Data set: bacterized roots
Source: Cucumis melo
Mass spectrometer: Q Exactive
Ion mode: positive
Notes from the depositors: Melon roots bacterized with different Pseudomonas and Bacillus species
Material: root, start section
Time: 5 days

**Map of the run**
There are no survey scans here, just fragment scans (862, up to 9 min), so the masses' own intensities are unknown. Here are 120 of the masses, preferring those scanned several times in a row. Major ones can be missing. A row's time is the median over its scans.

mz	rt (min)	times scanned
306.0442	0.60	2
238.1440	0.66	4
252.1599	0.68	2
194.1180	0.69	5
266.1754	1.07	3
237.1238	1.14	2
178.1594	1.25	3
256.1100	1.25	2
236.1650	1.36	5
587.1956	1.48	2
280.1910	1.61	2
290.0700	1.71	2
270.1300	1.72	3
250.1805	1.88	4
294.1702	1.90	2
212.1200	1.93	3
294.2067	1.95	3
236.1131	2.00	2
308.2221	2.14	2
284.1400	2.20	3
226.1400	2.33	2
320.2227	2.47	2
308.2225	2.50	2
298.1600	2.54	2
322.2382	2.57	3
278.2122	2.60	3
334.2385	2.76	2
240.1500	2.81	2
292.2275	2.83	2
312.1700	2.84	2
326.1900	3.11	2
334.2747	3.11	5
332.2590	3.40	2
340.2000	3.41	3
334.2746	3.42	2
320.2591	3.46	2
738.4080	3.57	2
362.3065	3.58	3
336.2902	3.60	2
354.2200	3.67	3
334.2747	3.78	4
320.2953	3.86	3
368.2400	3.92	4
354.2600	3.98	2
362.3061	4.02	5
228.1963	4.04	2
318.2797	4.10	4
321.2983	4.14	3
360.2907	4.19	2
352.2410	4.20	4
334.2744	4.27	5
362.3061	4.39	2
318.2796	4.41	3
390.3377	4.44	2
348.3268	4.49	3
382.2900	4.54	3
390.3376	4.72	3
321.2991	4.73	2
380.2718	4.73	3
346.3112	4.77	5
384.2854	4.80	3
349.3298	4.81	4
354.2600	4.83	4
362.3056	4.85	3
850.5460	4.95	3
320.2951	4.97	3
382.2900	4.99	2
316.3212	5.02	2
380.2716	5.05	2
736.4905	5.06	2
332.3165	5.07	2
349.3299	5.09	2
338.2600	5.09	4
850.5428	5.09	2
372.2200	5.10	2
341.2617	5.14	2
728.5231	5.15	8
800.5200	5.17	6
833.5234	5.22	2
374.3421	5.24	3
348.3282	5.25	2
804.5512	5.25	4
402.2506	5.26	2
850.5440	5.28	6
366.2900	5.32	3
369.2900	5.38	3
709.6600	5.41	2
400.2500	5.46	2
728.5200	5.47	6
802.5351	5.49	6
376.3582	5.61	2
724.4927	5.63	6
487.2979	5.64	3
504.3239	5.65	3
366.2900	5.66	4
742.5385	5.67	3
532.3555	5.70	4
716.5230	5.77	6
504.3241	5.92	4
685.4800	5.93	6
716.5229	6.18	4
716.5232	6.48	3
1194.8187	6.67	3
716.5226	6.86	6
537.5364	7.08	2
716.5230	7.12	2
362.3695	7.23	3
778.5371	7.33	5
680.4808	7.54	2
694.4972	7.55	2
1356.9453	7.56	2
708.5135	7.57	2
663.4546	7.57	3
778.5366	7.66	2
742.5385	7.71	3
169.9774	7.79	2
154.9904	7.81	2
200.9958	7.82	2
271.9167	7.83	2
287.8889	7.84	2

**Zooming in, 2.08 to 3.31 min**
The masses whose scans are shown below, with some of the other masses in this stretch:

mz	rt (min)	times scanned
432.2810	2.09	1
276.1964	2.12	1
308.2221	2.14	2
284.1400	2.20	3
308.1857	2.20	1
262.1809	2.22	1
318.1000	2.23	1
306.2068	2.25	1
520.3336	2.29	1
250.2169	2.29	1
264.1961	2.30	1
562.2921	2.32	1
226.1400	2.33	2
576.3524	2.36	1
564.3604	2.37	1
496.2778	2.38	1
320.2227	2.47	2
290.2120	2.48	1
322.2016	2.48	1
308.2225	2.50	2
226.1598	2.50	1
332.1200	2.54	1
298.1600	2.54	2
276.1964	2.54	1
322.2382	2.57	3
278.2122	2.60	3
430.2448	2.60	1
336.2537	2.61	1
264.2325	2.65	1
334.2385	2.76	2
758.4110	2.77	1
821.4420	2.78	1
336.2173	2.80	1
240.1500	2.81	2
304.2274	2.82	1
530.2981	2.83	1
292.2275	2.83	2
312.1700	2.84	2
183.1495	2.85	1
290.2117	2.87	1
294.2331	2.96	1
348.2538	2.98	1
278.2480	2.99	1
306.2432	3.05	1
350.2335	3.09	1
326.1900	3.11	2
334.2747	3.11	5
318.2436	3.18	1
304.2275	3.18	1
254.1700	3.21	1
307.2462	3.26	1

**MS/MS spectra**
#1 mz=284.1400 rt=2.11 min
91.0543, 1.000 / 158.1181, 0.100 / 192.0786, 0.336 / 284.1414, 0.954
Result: Best ion formula, uncertain: C15H23ClNO2+. This scan alone may not settle the call. (p = 0.74).
Peak formulas, by exact mass: 284.1414 = C15H23ClNO2+ (precursor); 192.0786 = C8H15ClNO2+ (loss of C7H8); 158.1181 = C8H16NO2+ (loss of C7H7Cl); 91.0543 = C7H7+ (loss of C8H16ClNO2)

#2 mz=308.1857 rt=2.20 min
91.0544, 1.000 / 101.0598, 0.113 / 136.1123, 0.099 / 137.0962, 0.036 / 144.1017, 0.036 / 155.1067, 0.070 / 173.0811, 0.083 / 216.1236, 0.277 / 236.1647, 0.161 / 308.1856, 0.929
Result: Composition C17H26NO4+; not identified further. (p = 0.99). Likely class: Benzene and substituted derivatives.
Peak formulas, by exact mass: 308.1856 = C17H26NO4+ (precursor); 236.1647 = C14H22NO2+ (loss of C3H4O2); 216.1236 = C10H18NO4+ (loss of C7H8); 173.0811 = C8H13O4+ (loss of C9H13N); 155.1067 = C9H15O2+ (loss of C8H11NO2); 136.1123 = C9H14N+ (loss of C8H12O4); 101.0598 = C5H9O2+; 91.0544 = C7H7+

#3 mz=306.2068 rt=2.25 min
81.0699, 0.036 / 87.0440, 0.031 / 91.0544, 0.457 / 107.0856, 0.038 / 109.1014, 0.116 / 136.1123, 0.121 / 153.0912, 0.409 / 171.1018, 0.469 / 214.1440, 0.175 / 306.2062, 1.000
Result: Composition C18H28NO3+; not identified further. (p = 0.99). Likely class: Benzene and substituted derivatives.
Peak formulas, by exact mass: 306.2062 = C18H28NO3+ (precursor); 214.1440 = C11H20NO3+ (loss of C7H8); 171.1018 = C9H15O3+ (loss of C9H13N); 153.0912 = C9H13O2+ (loss of C9H15NO); 136.1123 = C9H14N+ (loss of C9H14O3); 109.1014 = C8H13+ (loss of C10H15NO3); 107.0856 = C8H11+ (loss of C10H17NO3); 91.0544 = C7H7+; 87.0440 = C4H7O2+; 81.0699 = C6H9+

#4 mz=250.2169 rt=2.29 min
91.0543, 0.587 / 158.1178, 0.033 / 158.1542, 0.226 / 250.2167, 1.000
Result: Ion C16H28NO+, likely [M]+ of C16H28NO; structure open. (p = 0.86). Likely class: Benzene and substituted derivatives.
Peak formulas, by exact mass: 250.2167 = C16H28NO+ (precursor); 158.1542 = C9H20NO+ (loss of C7H8); 91.0543 = C7H7+ (loss of C9H21NO)
Candidates for C16H28NO [M]+, with the chance of each: C[N+](C)(CCCCCCCO)Cc1ccccc1 (in silico): 21%; something else: 79%

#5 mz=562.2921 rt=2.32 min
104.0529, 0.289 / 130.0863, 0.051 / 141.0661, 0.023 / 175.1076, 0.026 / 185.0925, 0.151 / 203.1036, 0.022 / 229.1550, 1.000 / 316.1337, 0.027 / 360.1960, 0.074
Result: Ion C24H44N5O8S+, likely [M+H]+ of C24H43N5O8S; structure open. (p = 0.90).
Peak formulas, by exact mass: 360.1960 = C16H30N3O4S+; 229.1550 = C11H21N2O3+; 185.0925 = C8H13N2O3+; 130.0863 = C6H12NO2+; 104.0529 = C4H10NS+

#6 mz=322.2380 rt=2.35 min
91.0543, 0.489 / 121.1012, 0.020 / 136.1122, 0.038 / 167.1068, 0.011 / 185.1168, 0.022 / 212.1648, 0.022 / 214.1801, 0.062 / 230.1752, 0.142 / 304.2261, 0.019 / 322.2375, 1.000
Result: Composition C19H32NO3+; not identified further. (p = 1.00).
Peak formulas, by exact mass: 322.2375 = C19H32NO3+ (precursor); 230.1752 = C12H24NO3+ (loss of C7H8); 214.1801 = C12H24NO2+ (loss of C7H8O); 212.1648 = C12H22NO2+ (loss of C7H10O); 185.1168 = C10H17O3+ (loss of C9H15N); 136.1122 = C9H14N+ (loss of C10H18O3); 121.1012 = C9H13+; 91.0543 = C7H7+

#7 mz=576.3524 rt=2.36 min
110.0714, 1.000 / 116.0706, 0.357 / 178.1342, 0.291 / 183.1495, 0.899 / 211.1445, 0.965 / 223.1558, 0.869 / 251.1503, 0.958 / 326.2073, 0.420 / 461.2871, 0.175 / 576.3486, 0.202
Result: Ion C28H46N7O6+, likely [M+H]+ of C28H45N7O6; structure open. (p = 0.99). Likely class: Polypeptides.
Peak formulas, by exact mass: 576.3486 = C28H46N7O6+ (precursor); 461.2871 = C23H37N6O4+ (loss of C5H9NO2); 223.1558 = C11H19N4O+; 211.1445 = C11H19N2O2+; 183.1495 = C10H19N2O+; 178.1342 = C10H16N3+; 116.0706 = C5H10NO2+; 110.0714 = C5H8N3+

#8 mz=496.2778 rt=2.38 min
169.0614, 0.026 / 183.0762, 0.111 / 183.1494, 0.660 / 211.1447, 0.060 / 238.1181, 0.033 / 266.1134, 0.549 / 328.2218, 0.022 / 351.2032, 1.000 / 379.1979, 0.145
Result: Ion C23H38N5O7+, likely [M+H]+ of C23H37N5O7; structure open. (p = 0.97). Likely class: Polypeptides.
Peak formulas, by exact mass: 379.1979 = C18H27N4O5+ (loss of C5H11NO2); 351.2032 = C17H27N4O4+ (loss of C6H11NO3); 266.1134 = C12H16N3O4+; 211.1447 = C11H19N2O2+; 183.1494 = C10H19N2O+; 183.0762 = C8H11N2O3+
Candidates for C23H37N5O7 [M+H]+, with the chance of each: CCC(C)C(NC(=O)C1CCCN1C(=O)CNC(=O)C1CCC(=O)N1)C(=O)NC(C(=O)O)C(C)C (in silico): 15%; CC(C)CC(NC(=O)C1CCCN1C(=O)CNC(=O)C1CCC(=O)N1)C(=O)NC(C(=O)O)C(C)C (in silico): 4%; something else: 81%

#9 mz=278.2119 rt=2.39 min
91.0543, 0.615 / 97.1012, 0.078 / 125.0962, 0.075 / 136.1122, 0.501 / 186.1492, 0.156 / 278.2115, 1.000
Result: Composition C17H28NO2+; not identified further. (p = 1.00).
Peak formulas, by exact mass: 278.2115 = C17H28NO2+ (precursor); 186.1492 = C10H20NO2+ (loss of C7H8); 136.1122 = C9H14N+ (loss of C8H14O2); 125.0962 = C8H13O+ (loss of C9H15NO); 97.1012 = C7H13+ (loss of C10H15NO2); 91.0543 = C7H7+ (loss of C10H21NO2)

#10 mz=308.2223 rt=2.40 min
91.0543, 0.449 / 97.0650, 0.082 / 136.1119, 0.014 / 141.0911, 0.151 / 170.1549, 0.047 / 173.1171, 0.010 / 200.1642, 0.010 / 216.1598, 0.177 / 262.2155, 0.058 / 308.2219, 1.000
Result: Composition C18H30NO3+; not identified further. (p = 0.97).
Peak formulas, by exact mass: 308.2219 = C18H30NO3+ (precursor); 262.2155 = C17H28NO+ (loss of CH2O2); 216.1598 = C11H22NO3+ (loss of C7H8); 170.1549 = C10H20NO+ (loss of C8H10O2); 141.0911 = C8H13O2+ (loss of C10H17NO); 97.0650 = C6H9O+; 91.0543 = C7H7+

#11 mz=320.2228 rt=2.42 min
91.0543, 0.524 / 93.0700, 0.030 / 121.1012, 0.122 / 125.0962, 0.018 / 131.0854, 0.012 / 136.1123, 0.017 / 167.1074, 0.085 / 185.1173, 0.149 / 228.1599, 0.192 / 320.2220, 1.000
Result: Composition C19H30NO3+; not identified further. (p = 1.00).
Peak formulas, by exact mass: 320.2220 = C19H30NO3+ (precursor); 228.1599 = C12H22NO3+ (loss of C7H8); 185.1173 = C10H17O3+ (loss of C9H13N); 167.1074 = C10H15O2+ (loss of C9H15NO); 121.1012 = C9H13+ (loss of C10H17NO3); 93.0700 = C7H9+; 91.0543 = C7H7+

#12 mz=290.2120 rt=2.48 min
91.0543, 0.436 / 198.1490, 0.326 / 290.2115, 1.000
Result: Ion C18H28NO2+, likely [M+H]+ of C18H27NO2; structure open. (p = 0.97).
Peak formulas, by exact mass: 290.2115 = C18H28NO2+ (precursor); 198.1490 = C11H20NO2+ (loss of C7H8); 91.0543 = C7H7+ (loss of C11H21NO2)

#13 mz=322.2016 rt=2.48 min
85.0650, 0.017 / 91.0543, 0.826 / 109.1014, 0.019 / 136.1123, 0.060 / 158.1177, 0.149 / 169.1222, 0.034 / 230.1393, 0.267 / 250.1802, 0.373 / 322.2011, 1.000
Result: Composition C18H28NO4+; not identified further. (p = 0.97).
Peak formulas, by exact mass: 322.2011 = C18H28NO4+ (precursor); 250.1802 = C15H24NO2+ (loss of C3H4O2); 230.1393 = C11H20NO4+ (loss of C7H8); 169.1222 = C10H17O2+ (loss of C8H11NO2); 158.1177 = C8H16NO2+ (loss of C10H12O2); 136.1123 = C9H14N+ (loss of C9H14O4); 91.0543 = C7H7+

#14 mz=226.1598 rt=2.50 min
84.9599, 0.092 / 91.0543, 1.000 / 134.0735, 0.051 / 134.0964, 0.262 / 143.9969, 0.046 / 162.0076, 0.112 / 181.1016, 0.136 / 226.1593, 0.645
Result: Composition C16H20N+; not identified further. (p = 1.00). Likely class: Benzene and substituted derivatives.
Peak formulas, by exact mass: 226.1593 = C16H20N+ (precursor); 181.1016 = C14H13+ (loss of C2H7N); 134.0964 = C9H12N+ (loss of C7H8); 91.0543 = C7H7+ (loss of C9H13N)

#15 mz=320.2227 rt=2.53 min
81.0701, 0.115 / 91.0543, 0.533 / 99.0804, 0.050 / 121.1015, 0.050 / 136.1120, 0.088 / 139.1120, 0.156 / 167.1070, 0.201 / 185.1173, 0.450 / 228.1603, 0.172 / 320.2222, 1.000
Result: Composition C19H30NO3+; not identified further. (p = 1.00).
Peak formulas, by exact mass: 320.2222 = C19H30NO3+ (precursor); 228.1603 = C12H22NO3+ (loss of C7H8); 185.1173 = C10H17O3+ (loss of C9H13N); 167.1070 = C10H15O2+ (loss of C9H15NO); 139.1120 = C9H15O+ (loss of C10H15NO2); 136.1120 = C9H14N+ (loss of C10H16O3); 121.1015 = C9H13+ (loss of C10H17NO3); 99.0804 = C6H11O+; 91.0543 = C7H7+; 81.0701 = C6H9+

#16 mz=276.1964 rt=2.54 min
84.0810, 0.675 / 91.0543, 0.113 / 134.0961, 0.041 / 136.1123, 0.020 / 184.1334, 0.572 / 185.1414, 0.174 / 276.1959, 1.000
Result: Composition C17H26NO2+; not identified further. (p = 0.98).
Peak formulas, by exact mass: 276.1959 = C17H26NO2+ (precursor); 184.1334 = C10H18NO2+ (loss of C7H8); 134.0961 = C9H12N+ (loss of C8H14O2); 91.0543 = C7H7+ (loss of C10H19NO2); 84.0810 = C5H10N+ (loss of C12H16O2)

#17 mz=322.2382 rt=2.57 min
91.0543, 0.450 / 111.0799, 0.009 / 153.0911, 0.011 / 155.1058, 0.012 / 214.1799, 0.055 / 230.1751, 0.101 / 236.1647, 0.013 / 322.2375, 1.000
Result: Composition C19H32NO3+; not identified further. (p = 1.00).
Peak formulas, by exact mass: 322.2375 = C19H32NO3+ (precursor); 230.1751 = C12H24NO3+ (loss of C7H8); 214.1799 = C12H24NO2+ (loss of C7H8O); 91.0543 = C7H7+

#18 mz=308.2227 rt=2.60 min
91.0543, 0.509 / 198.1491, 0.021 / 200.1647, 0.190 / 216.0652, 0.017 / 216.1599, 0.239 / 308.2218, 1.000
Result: Best ion formula, uncertain: C18H30NO3+. (p = 0.61).
Peak formulas, by exact mass: 308.2218 = C18H30NO3+ (precursor); 216.1599 = C11H22NO3+ (loss of C7H8); 200.1647 = C11H22NO2+ (loss of C7H8O); 198.1491 = C11H20NO2+ (loss of C7H10O); 91.0543 = C7H7+

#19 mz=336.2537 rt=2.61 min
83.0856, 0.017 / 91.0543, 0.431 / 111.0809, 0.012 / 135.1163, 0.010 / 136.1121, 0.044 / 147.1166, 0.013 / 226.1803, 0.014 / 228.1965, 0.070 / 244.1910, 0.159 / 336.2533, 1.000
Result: Composition C20H34NO3+; not identified further. (p = 1.00).
Peak formulas, by exact mass: 336.2533 = C20H34NO3+ (precursor); 244.1910 = C13H26NO3+ (loss of C7H8); 228.1965 = C13H26NO2+ (loss of C7H8O); 136.1121 = C9H14N+; 91.0543 = C7H7+

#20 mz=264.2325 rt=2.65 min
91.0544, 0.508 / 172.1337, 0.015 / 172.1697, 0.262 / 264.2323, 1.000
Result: Ion C17H30NO+, likely [M+H]+ of C17H29NO; structure open. (p = 0.79). Likely class: Benzene and substituted derivatives.
Peak formulas, by exact mass: 264.2323 = C17H30NO+ (precursor); 172.1697 = C10H22NO+ (loss of C7H8); 91.0544 = C7H7+ (loss of C10H23NO)
Candidates, with the chance of each: benzyl-dimethyl-[2-(4-methylpentoxy)ethyl]azanium, CC(C)CCCOCC[N+](C)(C)Cc1ccccc1 as [M]+: 6%; 10-(benzylamino)decan-1-ol, OCCCCCCCCCCNCc1ccccc1 as [M+H]+: 4%; something else: 90%

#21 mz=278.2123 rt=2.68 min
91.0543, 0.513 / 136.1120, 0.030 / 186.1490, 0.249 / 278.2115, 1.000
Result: Composition C17H28NO2+; not identified further. (p = 1.00).
Peak formulas, by exact mass: 278.2115 = C17H28NO2+ (precursor); 186.1490 = C10H20NO2+ (loss of C7H8); 136.1120 = C9H14N+ (loss of C8H14O2); 91.0543 = C7H7+ (loss of C10H21NO2)

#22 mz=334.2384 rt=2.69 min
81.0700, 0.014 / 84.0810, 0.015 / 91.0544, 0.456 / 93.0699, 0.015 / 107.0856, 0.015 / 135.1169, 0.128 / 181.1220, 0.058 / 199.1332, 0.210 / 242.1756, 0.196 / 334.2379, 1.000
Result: Composition C20H32NO3+; not identified further. (p = 1.00).
Peak formulas, by exact mass: 334.2379 = C20H32NO3+ (precursor); 242.1756 = C13H24NO3+ (loss of C7H8); 199.1332 = C11H19O3+ (loss of C9H13N); 181.1220 = C11H17O2+ (loss of C9H15NO); 135.1169 = C10H15+ (loss of C10H17NO3); 91.0544 = C7H7+
Candidates for C20H32NO3 [M]+, with the chance of each: C[N+](C)(CCCCC(=O)CCCCCC(=O)O)Cc1ccccc1 (in silico): 11%; something else: 89%

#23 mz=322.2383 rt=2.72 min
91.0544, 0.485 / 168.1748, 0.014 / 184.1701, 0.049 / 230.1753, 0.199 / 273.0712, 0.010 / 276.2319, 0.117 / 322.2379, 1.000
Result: Composition C19H32NO3+; not identified further. (p = 1.00).
Peak formulas, by exact mass: 322.2379 = C19H32NO3+ (precursor); 276.2319 = C18H30NO+ (loss of CH2O2); 230.1753 = C12H24NO3+ (loss of C7H8); 184.1701 = C11H22NO+ (loss of C8H10O2); 91.0544 = C7H7+

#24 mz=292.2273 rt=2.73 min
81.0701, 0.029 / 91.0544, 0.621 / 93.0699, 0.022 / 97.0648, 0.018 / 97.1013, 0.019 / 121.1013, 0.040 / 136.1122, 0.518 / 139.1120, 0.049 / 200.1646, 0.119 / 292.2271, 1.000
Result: Ion C18H30NO2+, likely [M]+ of C18H30NO2; structure open. (p = 0.73).
Peak formulas, by exact mass: 292.2271 = C18H30NO2+ (precursor); 200.1646 = C11H22NO2+ (loss of C7H8); 139.1120 = C9H15O+ (loss of C9H15NO); 136.1122 = C9H14N+ (loss of C9H16O2); 121.1013 = C9H13+ (loss of C9H17NO2); 91.0544 = C7H7+; 81.0701 = C6H9+

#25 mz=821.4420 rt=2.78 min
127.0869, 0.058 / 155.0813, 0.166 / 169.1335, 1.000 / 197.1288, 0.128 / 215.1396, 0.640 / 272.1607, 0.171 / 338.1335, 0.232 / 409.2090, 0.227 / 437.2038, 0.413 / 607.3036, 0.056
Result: Ion C38H61N8O12+, likely [M+H]+ of C38H60N8O12; structure open. (p = 0.89).
Peak formulas, by exact mass: 607.3036 = C23H43N8O11+; 215.1396 = C10H19N2O3+; 197.1288 = C10H17N2O2+; 169.1335 = C9H17N2O+; 155.0813 = C7H11N2O2+; 127.0869 = C6H11N2O+
Candidates for C38H60N8O12 [M+H]+, with the chance of each: CC(C)CC(NC(=O)C(NC(=O)C1CCCN1C(=O)C(CCC(=O)O)NC(=O)C1CCC(=O)N1)C(C)C)C(=O)NCC(=O)N1CCCC1C(=O)NC(C(=O)O)C(C)C (in silico): 20%; something else: 80%

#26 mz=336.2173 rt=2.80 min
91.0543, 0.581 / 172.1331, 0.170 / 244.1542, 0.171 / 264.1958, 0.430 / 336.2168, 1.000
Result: Composition C19H30NO4+; not identified further. (p = 0.96). Likely class: Benzene and substituted derivatives.
Peak formulas, by exact mass: 336.2168 = C19H30NO4+ (precursor); 264.1958 = C16H26NO2+ (loss of C3H4O2); 244.1542 = C12H22NO4+ (loss of C7H8); 172.1331 = C9H18NO2+ (loss of C10H12O2); 91.0543 = C7H7+

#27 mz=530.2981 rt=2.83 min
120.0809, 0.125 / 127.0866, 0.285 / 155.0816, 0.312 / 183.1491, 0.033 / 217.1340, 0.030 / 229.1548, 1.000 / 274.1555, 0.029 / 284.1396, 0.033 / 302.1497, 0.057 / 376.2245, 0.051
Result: Ion C27H40N5O6+, likely [M+H]+ of C27H39N5O6; structure open. (p = 0.98). Likely class: Polypeptides.
Peak formulas, by exact mass: 376.2245 = C20H30N3O4+ (loss of C7H10N2O2); 302.1497 = C16H20N3O3+; 229.1548 = C11H21N2O3+; 155.0816 = C7H11N2O2+; 127.0866 = C6H11N2O+; 120.0809 = C8H10N+
Candidates for C27H39N5O6 [M+H]+, with the chance of each: CCC(C)C(NC(=O)C1CCCN1C(=O)C(Cc1ccccc1)NC(=O)C1CCCN1C(=O)CN)C(=O)O: 49%; CC(C)CC(NC(=O)C1CCCN1C(=O)C(Cc1ccccc1)NC(=O)C1CCCN1C(=O)CN)C(=O)O: 21%; something else: 30%

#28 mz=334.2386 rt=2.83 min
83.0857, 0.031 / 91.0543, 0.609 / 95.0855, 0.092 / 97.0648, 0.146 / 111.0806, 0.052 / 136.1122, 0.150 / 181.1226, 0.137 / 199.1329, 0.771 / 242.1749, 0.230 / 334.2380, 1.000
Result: Composition C20H32NO3+; not identified further. (p = 1.00).
Peak formulas, by exact mass: 334.2380 = C20H32NO3+ (precursor); 242.1749 = C13H24NO3+ (loss of C7H8); 199.1329 = C11H19O3+ (loss of C9H13N); 181.1226 = C11H17O2+ (loss of C9H15NO); 136.1122 = C9H14N+ (loss of C11H18O3); 111.0806 = C7H11O+; 97.0648 = C6H9O+; 95.0855 = C7H11+; 91.0543 = C7H7+; 83.0857 = C6H11+
Candidates for C20H32NO3 [M]+, with the chance of each: C[N+](C)(CCCCC(=O)CCCCCC(=O)O)Cc1ccccc1 (in silico): 11%; something else: 89%

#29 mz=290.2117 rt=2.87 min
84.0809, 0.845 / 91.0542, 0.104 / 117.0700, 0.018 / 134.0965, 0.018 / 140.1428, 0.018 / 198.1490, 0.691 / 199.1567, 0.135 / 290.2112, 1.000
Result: Composition C18H28NO2+; not identified further. (p = 0.97).
Peak formulas, by exact mass: 290.2112 = C18H28NO2+ (precursor); 198.1490 = C11H20NO2+ (loss of C7H8); 91.0542 = C7H7+ (loss of C11H21NO2); 84.0809 = C5H10N+

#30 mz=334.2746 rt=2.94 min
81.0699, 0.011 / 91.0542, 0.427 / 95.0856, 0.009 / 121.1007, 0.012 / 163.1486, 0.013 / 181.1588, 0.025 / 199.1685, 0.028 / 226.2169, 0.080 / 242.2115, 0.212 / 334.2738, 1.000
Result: Ion C21H36NO2+, likely [M]+ of C21H36NO2; structure open. (p = 0.91).
Peak formulas, by exact mass: 334.2738 = C21H36NO2+ (precursor); 242.2115 = C14H28NO2+ (loss of C7H8); 226.2169 = C14H28NO+ (loss of C7H8O); 199.1685 = C12H23O2+ (loss of C9H13N); 181.1588 = C12H21O+ (loss of C9H15NO); 91.0542 = C7H7+
Candidates for C21H36NO2 [M]+, with the chance of each: C[N+](C)(CCCCCCCCCCCC(=O)O)Cc1ccccc1 (in silico): 23%; something else: 77%

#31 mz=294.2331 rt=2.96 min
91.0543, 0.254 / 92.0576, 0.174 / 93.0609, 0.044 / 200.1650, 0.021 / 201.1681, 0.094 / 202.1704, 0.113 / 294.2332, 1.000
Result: Best ion formula, uncertain: C18H30NO2+. The selected precursor is its M+2 isotope peak.

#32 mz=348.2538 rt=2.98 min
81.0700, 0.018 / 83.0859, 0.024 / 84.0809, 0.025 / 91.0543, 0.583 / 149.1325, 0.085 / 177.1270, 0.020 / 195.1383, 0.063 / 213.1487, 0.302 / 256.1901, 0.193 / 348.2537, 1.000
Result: Composition C21H34NO3+; not identified further. (p = 1.00).
Peak formulas, by exact mass: 348.2537 = C21H34NO3+ (precursor); 256.1901 = C14H26NO3+ (loss of C7H8); 213.1487 = C12H21O3+ (loss of C9H13N); 195.1383 = C12H19O2+ (loss of C9H15NO); 149.1325 = C11H17+ (loss of C10H17NO3); 91.0543 = C7H7+; 84.0809 = C5H10N+; 83.0859 = C6H11+

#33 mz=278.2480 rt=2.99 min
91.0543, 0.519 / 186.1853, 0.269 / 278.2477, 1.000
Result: Ion C18H32NO+, likely [M+H]+ of C18H31NO; structure open. (p = 0.78). Likely class: Benzene and substituted derivatives.
Peak formulas, by exact mass: 278.2477 = C18H32NO+ (precursor); 186.1853 = C11H24NO+ (loss of C7H8); 91.0543 = C7H7+ (loss of C11H25NO)
Candidates for C18H31NO [M+H]+, with the chance of each: 10-[benzyl(methyl)amino]decan-1-ol, CN(CCCCCCCCCCO)Cc1ccccc1: 35%; something else: 65%

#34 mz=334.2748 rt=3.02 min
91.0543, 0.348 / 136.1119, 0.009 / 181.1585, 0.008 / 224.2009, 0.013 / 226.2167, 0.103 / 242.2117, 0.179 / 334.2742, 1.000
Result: Ion C21H36NO2+, likely [M]+ of C21H36NO2; structure open. (p = 0.92).
Peak formulas, by exact mass: 334.2742 = C21H36NO2+ (precursor); 242.2117 = C14H28NO2+ (loss of C7H8); 226.2167 = C14H28NO+ (loss of C7H8O); 91.0543 = C7H7+
Candidates for C21H36NO2 [M]+, with the chance of each: C[N+](C)(CCCCCCCCCCCC(=O)O)Cc1ccccc1 (in silico): 23%; something else: 77%

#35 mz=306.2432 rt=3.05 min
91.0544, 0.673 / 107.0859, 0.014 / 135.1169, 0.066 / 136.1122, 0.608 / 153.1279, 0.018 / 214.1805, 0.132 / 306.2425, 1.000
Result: Composition C19H32NO2+; not identified further. (p = 1.00).
Peak formulas, by exact mass: 306.2425 = C19H32NO2+ (precursor); 214.1805 = C12H24NO2+ (loss of C7H8); 136.1122 = C9H14N+ (loss of C10H18O2); 135.1169 = C10H15+ (loss of C9H17NO2); 91.0544 = C7H7+

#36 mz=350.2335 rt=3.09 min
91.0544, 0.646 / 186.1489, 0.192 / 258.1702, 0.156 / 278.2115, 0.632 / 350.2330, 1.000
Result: Best ion formula, uncertain: C20H32NO4+. (p = 0.83).
Peak formulas, by exact mass: 350.2330 = C20H32NO4+ (precursor); 278.2115 = C17H28NO2+ (loss of C3H4O2); 258.1702 = C13H24NO4+ (loss of C7H8); 186.1489 = C10H20NO2+ (loss of C10H12O2); 91.0544 = C7H7+

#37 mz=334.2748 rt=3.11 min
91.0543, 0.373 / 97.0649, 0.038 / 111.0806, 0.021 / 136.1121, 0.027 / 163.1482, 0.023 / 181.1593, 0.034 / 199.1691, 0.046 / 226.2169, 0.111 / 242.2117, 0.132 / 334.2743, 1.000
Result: Ion C21H36NO2+, likely [M]+ of C21H36NO2; structure open. (p = 0.76).
Peak formulas, by exact mass: 334.2743 = C21H36NO2+ (precursor); 242.2117 = C14H28NO2+ (loss of C7H8); 226.2169 = C14H28NO+ (loss of C7H8O); 199.1691 = C12H23O2+ (loss of C9H13N); 181.1593 = C12H21O+ (loss of C9H15NO); 163.1482 = C12H19+ (loss of C9H17NO2); 136.1121 = C9H14N+ (loss of C12H22O2); 111.0806 = C7H11O+; 97.0649 = C6H9O+; 91.0543 = C7H7+

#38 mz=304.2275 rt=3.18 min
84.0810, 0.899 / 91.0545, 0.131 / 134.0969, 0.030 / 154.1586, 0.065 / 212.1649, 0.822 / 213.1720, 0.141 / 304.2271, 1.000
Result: Composition C19H30NO2+; not identified further. (p = 0.97).
Peak formulas, by exact mass: 304.2271 = C19H30NO2+ (precursor); 212.1649 = C12H22NO2+ (loss of C7H8); 154.1586 = C10H20N+ (loss of C9H10O2); 91.0545 = C7H7+; 84.0810 = C5H10N+

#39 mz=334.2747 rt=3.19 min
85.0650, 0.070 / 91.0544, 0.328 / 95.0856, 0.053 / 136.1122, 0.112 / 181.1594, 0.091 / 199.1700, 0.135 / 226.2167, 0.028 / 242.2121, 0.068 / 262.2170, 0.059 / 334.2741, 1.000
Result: Composition C21H36NO2+; not identified further. (p = 1.00). Likely class: Benzene and substituted derivatives.
Peak formulas, by exact mass: 334.2741 = C21H36NO2+ (precursor); 262.2170 = C17H28NO+ (loss of C4H8O); 242.2121 = C14H28NO2+ (loss of C7H8); 226.2167 = C14H28NO+ (loss of C7H8O); 199.1700 = C12H23O2+ (loss of C9H13N); 181.1594 = C12H21O+ (loss of C9H15NO); 136.1122 = C9H14N+ (loss of C12H22O2); 95.0856 = C7H11+; 91.0544 = C7H7+; 85.0650 = C5H9O+

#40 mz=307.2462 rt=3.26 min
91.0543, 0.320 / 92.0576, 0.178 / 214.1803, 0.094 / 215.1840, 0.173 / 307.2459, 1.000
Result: Composition C19H32NO2+; not identified further. The selected precursor is its M+1 isotope peak. (p = 0.98)

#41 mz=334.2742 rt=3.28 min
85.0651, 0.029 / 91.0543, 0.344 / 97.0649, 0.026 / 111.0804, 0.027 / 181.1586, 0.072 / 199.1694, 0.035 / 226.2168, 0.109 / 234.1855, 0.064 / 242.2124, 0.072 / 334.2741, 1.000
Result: Composition C21H36NO2+; not identified further. (p = 0.99).
Peak formulas, by exact mass: 334.2741 = C21H36NO2+ (precursor); 242.2124 = C14H28NO2+ (loss of C7H8); 234.1855 = C15H24NO+ (loss of C6H12O); 226.2168 = C14H28NO+ (loss of C7H8O); 199.1694 = C12H23O2+ (loss of C9H13N); 181.1586 = C12H21O+ (loss of C9H15NO); 111.0804 = C7H11O+; 97.0649 = C6H9O+; 91.0543 = C7H7+; 85.0651 = C5H9O+

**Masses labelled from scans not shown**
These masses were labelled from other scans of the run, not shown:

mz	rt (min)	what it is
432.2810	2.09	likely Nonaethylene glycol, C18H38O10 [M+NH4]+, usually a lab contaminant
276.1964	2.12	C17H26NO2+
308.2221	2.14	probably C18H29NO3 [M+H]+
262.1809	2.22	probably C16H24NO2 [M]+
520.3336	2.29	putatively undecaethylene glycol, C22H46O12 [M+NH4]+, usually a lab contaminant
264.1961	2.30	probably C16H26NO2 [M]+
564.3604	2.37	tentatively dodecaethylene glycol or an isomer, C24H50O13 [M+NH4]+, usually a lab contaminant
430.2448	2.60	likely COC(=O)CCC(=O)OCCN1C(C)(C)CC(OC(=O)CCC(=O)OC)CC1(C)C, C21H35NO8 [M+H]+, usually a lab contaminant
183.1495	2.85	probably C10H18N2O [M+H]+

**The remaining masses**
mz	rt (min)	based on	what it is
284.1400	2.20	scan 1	tentatively C15H23ClNO2+
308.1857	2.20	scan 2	C17H26NO4+
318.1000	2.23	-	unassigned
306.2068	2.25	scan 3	C18H28NO3+
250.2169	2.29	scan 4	probably C16H28NO [M]+
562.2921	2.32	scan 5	probably C24H43N5O8S [M+H]+
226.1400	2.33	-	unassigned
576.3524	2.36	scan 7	probably C28H45N7O6 [M+H]+
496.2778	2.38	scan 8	probably C23H37N5O7 [M+H]+
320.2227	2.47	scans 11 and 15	C19H30NO3+
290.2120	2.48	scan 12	probably C18H27NO2 [M+H]+
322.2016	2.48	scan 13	C18H28NO4+
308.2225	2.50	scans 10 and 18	C18H30NO3+
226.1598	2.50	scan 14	C16H20N+
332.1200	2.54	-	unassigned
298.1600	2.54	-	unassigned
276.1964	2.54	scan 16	C17H26NO2+
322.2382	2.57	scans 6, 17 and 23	C19H32NO3+
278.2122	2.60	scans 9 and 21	C17H28NO2+
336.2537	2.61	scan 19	C20H34NO3+
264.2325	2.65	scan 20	probably C17H29NO [M+H]+
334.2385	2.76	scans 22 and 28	C20H32NO3+
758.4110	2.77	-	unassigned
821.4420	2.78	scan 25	probably C38H60N8O12 [M+H]+
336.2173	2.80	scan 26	C19H30NO4+
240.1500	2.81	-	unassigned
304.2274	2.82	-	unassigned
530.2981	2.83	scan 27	probably C27H39N5O6 [M+H]+
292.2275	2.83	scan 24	probably C18H30NO2 [M]+
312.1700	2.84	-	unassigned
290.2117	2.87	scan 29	C18H28NO2+
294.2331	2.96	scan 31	perhaps an isotope peak of C18H30NO2+
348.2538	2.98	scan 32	C21H34NO3+
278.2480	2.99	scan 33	probably C18H31NO [M+H]+
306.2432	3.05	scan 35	C19H32NO2+
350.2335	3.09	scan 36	tentatively C20H32NO4+
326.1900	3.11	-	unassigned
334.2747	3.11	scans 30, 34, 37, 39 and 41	probably C21H36NO2 [M]+
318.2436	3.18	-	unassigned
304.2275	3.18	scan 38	C19H30NO2+
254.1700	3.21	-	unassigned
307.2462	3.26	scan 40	perhaps an isotope peak of C19H32NO2+